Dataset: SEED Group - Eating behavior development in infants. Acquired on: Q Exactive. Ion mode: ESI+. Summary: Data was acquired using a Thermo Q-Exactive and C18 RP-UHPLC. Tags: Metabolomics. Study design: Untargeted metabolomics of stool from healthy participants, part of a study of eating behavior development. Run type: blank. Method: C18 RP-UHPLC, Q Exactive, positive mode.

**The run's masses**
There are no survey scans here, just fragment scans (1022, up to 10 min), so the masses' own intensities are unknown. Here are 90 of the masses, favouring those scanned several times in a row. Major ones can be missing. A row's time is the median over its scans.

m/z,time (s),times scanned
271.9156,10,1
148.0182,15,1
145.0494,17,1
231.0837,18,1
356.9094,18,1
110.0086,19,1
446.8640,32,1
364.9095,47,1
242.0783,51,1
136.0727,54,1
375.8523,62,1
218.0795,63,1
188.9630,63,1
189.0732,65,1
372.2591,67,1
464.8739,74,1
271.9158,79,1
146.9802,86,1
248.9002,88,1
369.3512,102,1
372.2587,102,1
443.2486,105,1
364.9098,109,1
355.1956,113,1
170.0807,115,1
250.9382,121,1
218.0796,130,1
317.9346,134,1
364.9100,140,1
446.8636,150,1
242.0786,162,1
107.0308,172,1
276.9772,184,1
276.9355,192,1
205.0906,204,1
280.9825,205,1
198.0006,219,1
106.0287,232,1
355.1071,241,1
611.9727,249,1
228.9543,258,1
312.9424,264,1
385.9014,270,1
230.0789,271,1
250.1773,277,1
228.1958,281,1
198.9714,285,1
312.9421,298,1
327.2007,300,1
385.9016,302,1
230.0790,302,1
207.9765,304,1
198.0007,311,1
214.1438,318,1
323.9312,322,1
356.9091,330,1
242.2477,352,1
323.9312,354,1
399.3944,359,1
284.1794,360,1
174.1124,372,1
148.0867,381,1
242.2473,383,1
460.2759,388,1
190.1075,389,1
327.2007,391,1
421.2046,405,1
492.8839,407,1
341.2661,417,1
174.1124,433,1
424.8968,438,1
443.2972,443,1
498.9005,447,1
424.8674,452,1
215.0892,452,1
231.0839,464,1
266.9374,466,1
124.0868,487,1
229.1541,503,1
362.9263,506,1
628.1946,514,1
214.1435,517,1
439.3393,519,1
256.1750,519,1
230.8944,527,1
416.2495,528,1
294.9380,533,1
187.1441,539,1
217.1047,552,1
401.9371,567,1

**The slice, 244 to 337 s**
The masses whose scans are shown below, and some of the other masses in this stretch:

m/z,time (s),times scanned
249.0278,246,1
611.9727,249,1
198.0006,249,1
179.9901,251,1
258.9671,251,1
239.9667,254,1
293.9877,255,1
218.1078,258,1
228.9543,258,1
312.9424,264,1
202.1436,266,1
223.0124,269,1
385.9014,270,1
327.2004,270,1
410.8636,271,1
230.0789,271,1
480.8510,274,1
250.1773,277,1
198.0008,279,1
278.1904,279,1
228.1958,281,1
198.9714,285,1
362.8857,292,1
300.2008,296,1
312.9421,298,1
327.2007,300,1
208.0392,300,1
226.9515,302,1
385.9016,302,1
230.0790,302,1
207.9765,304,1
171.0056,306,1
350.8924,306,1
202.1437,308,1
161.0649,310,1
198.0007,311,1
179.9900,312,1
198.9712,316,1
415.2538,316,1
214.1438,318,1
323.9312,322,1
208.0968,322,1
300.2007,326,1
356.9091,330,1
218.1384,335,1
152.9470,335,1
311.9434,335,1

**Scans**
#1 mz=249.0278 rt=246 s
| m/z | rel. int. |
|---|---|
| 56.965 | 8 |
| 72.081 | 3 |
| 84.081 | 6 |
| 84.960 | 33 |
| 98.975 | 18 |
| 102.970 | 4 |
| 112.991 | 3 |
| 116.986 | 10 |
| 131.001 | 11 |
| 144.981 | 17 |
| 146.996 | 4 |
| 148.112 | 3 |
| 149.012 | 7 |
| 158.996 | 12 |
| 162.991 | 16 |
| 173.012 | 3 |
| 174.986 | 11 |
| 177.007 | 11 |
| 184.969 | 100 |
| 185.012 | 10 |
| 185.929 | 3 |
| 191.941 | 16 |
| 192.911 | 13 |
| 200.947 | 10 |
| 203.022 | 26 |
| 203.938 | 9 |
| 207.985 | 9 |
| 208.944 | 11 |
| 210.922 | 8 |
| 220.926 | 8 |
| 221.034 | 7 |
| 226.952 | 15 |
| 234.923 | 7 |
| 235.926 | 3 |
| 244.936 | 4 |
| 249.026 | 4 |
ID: Reads as inorganic or metal-containing ion.

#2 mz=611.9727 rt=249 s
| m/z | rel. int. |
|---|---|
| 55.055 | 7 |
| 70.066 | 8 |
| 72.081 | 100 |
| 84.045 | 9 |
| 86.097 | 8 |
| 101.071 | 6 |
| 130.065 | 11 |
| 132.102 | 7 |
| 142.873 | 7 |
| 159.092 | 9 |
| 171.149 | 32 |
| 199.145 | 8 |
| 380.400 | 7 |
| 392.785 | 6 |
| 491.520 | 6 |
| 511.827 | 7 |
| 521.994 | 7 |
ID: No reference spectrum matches. No formula scored well. By mass alone: 171.149 C9H19N2O+, 159.092 C10H11N2+, 130.065 C9H8N+, 84.045 C4H6NO+, 72.081 C4H10N+.

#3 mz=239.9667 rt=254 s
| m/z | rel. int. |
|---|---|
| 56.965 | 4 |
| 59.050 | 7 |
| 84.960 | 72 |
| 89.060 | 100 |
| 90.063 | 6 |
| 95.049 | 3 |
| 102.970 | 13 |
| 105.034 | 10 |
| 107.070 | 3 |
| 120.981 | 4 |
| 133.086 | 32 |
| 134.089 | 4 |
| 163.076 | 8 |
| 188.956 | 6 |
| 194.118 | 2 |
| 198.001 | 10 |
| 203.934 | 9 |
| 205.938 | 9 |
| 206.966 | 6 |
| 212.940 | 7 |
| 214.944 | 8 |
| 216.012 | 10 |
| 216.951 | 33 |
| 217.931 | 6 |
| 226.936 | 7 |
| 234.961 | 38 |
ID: Probably not a sample metabolite as such: calcium adduct ion, CaC3H6NO9+.

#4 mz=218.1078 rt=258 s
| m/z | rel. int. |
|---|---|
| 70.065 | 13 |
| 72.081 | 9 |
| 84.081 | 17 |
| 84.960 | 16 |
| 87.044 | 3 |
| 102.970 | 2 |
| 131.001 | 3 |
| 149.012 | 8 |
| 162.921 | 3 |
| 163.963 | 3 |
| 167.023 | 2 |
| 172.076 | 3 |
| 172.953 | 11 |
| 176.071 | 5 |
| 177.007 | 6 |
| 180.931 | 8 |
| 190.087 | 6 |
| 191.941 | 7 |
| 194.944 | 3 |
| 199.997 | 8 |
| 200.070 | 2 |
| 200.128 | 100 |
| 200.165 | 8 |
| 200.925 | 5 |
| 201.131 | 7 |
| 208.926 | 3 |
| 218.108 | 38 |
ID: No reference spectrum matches. No formula scored well.

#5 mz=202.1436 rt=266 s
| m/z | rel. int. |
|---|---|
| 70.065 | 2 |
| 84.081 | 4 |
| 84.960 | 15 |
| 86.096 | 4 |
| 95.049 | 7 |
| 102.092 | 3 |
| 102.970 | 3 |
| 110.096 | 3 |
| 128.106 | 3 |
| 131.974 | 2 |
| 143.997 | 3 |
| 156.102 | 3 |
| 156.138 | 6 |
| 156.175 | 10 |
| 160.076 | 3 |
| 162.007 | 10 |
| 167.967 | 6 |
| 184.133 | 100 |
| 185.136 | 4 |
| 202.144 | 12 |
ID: Assigned product ions: 184.133 C10H18NO2+, 95.049 C6H7O+. The ion is C10H20NO3+.

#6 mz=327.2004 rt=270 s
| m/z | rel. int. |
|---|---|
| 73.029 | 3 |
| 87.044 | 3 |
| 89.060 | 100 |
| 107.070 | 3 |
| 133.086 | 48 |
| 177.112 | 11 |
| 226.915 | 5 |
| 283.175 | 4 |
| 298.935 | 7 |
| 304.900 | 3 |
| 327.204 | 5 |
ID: [M+H]+ of C14H30O8: heptaethylene glycol, OCCOCCOCCOCCOCCOCCOCCO. Class: Organooxygen compounds.
Candidates for C14H30O8 [M+H]+, with the chance of each:
- 0.98 heptaethylene glycol, OCCOCCOCCOCCOCCOCCOCCO
- 0.02 something else

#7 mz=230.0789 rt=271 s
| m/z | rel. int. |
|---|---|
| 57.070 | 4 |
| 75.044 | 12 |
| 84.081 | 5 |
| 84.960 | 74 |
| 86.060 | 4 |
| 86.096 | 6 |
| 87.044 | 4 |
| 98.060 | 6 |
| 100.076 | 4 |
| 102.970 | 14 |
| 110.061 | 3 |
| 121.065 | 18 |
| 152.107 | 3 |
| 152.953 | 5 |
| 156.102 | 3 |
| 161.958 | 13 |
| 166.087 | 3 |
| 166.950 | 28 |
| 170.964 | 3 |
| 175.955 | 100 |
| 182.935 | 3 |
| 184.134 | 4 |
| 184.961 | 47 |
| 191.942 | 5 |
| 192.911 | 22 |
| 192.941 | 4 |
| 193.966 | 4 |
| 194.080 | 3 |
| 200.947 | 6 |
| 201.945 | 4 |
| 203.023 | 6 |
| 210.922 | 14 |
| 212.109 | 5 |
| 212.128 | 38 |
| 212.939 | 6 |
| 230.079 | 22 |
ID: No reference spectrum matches. No formula scored well. By mass alone: 121.065 C8H9O+, 98.060 C5H8NO+, 86.096 C5H12N+, 75.044 C3H7O2+.

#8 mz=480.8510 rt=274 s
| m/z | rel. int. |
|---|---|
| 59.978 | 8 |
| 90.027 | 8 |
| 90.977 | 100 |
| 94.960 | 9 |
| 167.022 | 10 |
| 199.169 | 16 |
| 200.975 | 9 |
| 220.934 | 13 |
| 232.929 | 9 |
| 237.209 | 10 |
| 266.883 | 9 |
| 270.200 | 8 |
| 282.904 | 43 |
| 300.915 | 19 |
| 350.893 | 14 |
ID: Reads as inorganic or metal-containing ion.

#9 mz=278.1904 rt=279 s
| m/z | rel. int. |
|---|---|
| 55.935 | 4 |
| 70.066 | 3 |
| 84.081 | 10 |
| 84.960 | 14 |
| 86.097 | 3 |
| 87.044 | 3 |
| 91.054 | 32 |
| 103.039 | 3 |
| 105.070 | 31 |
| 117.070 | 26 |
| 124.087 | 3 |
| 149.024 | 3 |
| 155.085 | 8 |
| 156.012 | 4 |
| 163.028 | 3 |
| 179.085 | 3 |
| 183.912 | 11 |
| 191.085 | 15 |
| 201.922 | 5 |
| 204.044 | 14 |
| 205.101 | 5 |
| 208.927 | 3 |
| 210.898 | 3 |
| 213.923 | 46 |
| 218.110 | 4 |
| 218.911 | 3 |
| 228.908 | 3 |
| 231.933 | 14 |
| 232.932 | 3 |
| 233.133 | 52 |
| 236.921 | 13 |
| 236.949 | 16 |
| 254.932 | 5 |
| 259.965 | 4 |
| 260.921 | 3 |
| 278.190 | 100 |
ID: Assigned product ions: 233.133 C18H17+, 117.070 C9H9+, 105.070 C8H9+, 91.054 C7H7+. The ion is C20H24N+. Class: Dibenzocycloheptenes.

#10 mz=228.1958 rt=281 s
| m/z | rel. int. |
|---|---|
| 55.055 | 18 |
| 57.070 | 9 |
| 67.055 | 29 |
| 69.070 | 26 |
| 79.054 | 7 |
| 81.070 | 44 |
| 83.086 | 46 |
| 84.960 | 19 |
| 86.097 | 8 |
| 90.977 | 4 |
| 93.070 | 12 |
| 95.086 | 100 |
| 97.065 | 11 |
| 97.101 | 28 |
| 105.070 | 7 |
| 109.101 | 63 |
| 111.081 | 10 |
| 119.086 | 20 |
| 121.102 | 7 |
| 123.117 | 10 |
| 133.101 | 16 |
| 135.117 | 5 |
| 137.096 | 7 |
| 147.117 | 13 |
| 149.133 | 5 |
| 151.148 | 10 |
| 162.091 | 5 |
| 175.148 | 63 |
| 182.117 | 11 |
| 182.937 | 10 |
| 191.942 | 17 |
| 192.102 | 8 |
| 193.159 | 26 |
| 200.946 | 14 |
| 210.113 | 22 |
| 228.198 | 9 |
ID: Fragment formulas: 175.148 C13H19+, 109.101 C8H13+, 95.086 C7H11+. The ion is C13H26NO2+. Class: Fatty Acyls.

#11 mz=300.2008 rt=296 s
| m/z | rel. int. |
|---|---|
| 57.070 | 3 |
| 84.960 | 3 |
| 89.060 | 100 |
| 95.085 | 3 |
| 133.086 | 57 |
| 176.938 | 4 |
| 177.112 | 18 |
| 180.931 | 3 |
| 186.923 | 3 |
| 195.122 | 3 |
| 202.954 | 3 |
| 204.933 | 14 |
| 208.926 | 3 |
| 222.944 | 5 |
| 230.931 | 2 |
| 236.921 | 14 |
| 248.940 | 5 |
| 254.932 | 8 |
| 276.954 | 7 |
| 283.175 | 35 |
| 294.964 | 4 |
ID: Fragment formulas: 283.175 C12H27O7+, 133.086 C6H13O3+, 89.060 C4H9O2+. [M+NH4]+ of C12H26O7: Hexaethylene glycol, OCCOCCOCCOCCOCCOCCO. Class: Organooxygen compounds.
Candidates for C12H26O7 [M+NH4]+, with the chance of each:
- 0.90 Hexaethylene glycol, OCCOCCOCCOCCOCCOCCO
- 0.10 something else

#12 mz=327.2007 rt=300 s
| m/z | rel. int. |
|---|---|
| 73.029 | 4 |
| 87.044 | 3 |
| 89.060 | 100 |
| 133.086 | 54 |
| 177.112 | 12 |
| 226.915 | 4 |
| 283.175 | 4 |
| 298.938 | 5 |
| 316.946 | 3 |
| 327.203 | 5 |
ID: Peaks explained: 177.112 C8H17O4+, 133.086 C6H13O3+, 89.060 C4H9O2+. [M+H]+ of C14H30O8: heptaethylene glycol, OCCOCCOCCOCCOCCOCCOCCO. Class: Organooxygen compounds.
Candidates for C14H30O8 [M+H]+, with the chance of each:
- 0.99 heptaethylene glycol, OCCOCCOCCOCCOCCOCCOCCO
- 0.01 something else

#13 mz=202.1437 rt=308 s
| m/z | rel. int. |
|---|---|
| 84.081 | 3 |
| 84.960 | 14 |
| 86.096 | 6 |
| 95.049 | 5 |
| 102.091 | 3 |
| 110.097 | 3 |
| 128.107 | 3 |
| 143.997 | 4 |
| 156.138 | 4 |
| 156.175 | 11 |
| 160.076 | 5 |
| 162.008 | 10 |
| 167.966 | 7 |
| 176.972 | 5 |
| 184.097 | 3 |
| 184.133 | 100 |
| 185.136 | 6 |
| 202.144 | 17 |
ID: Peaks explained: 184.133 C10H18NO2+, 86.096 C5H12N+. The ion is C10H20NO3+.

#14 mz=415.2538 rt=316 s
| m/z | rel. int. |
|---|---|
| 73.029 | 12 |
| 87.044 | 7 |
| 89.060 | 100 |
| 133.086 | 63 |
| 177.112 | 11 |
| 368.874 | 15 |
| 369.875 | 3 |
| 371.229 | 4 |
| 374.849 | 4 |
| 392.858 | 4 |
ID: Assigned ions: 177.112 C8H17O4+, 133.086 C6H13O3+, 89.060 C4H9O2+. Formula C18H38O10, ion [M+H]+. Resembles Nonaethylene glycol (OCCOCCOCCOCCOCCOCCOCCOCCOCCO) but not peak for peak; possibly an isomer. Class: Organic oxygen compounds / Organooxygen compounds.

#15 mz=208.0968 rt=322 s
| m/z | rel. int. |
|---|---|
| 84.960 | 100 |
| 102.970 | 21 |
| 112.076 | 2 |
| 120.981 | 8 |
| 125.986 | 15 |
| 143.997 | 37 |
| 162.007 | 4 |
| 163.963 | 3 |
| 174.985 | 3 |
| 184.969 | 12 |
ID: Probably not a sample metabolite as such: calcium adduct ion, CaC5H18N3O3+.

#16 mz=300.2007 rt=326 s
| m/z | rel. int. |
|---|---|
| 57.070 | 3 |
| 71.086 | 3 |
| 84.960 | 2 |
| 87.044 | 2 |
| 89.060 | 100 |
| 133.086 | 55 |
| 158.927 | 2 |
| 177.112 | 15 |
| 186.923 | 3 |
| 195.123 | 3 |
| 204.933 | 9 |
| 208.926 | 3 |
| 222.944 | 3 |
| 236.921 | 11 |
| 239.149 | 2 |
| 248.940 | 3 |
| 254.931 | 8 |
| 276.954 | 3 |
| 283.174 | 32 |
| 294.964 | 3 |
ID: Assigned product ions: 133.086 C6H13O3+, 89.060 C4H9O2+. [M+NH4]+ of C12H26O7: Hexaethylene glycol, OCCOCCOCCOCCOCCOCCO. Class: Organooxygen compounds.
Candidates for C12H26O7 [M+NH4]+, with the chance of each:
- 0.92 Hexaethylene glycol, OCCOCCOCCOCCOCCOCCO
- 0.08 something else

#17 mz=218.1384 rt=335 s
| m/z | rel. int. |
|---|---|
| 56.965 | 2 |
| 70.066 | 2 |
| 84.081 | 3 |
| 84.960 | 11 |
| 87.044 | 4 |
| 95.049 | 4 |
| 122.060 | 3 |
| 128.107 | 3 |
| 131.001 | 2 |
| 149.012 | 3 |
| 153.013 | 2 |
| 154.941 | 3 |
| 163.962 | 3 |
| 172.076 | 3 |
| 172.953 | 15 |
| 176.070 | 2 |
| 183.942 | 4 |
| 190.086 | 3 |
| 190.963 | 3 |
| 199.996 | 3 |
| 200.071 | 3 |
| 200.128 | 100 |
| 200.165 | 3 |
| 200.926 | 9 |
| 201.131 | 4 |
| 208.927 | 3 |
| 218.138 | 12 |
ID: Assigned ions: 200.128 C10H18NO3+, 87.044 C4H7O2+. The ion is C10H20NO4+.

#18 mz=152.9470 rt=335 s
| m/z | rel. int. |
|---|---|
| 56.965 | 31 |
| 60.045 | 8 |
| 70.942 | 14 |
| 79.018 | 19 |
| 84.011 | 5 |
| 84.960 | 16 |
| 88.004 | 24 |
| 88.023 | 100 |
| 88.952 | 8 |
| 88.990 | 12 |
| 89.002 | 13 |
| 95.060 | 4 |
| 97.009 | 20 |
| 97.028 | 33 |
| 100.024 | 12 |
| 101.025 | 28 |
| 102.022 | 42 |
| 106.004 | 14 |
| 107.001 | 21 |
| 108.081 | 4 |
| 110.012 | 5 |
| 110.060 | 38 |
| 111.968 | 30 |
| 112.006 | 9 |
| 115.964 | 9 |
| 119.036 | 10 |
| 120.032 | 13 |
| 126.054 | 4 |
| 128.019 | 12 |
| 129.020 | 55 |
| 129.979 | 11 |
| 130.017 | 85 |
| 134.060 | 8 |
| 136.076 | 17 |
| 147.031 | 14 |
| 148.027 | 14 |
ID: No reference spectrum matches. No formula scored well.

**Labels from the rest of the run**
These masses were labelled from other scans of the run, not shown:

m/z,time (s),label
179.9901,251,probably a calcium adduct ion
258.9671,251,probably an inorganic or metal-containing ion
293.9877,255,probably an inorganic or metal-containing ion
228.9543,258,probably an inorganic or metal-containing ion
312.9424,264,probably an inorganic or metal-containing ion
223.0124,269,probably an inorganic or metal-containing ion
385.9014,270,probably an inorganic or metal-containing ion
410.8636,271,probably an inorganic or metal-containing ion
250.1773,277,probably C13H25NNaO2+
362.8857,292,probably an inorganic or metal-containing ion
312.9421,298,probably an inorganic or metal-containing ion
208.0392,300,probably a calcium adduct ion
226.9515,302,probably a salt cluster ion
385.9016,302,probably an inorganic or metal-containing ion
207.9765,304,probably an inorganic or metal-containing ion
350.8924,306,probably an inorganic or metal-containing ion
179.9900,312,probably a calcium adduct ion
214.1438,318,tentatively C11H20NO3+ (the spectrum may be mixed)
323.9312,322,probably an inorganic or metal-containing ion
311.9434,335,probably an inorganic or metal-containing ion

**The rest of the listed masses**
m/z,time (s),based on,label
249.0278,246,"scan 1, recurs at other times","probably an inorganic or metal-containing ion (perhaps background, or a peak's tail)"
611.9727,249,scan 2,no label
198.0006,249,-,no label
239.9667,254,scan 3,probably a calcium adduct ion
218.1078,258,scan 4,no label
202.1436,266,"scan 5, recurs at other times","C10H20NO3+ (perhaps background, or a peak's tail)"
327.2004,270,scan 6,"heptaethylene glycol, C14H30O8 [M+H]+, usually a lab contaminant"
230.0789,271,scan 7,no label
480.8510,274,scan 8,probably an inorganic or metal-containing ion
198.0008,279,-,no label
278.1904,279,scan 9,C20H24N+
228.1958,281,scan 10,C13H26NO2+
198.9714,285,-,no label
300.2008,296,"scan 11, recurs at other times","Hexaethylene glycol, C12H26O7 [M+NH4]+, usually a lab contaminant (perhaps background, or a peak's tail)"
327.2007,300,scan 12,"heptaethylene glycol, C14H30O8 [M+H]+, usually a lab contaminant"
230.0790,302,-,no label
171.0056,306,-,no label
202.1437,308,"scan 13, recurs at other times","C10H20NO3+ (perhaps background, or a peak's tail)"
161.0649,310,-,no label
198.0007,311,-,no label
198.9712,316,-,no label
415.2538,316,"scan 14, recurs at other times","tentatively Nonaethylene glycol or an isomer, C18H38O10 [M+H]+, usually a lab contaminant (perhaps background, or a peak's tail)"
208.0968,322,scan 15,probably a calcium adduct ion
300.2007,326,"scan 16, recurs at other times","Hexaethylene glycol, C12H26O7 [M+NH4]+, usually a lab contaminant (perhaps background, or a peak's tail)"
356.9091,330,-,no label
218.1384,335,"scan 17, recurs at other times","C10H20NO4+ (perhaps background, or a peak's tail)"
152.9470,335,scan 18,no label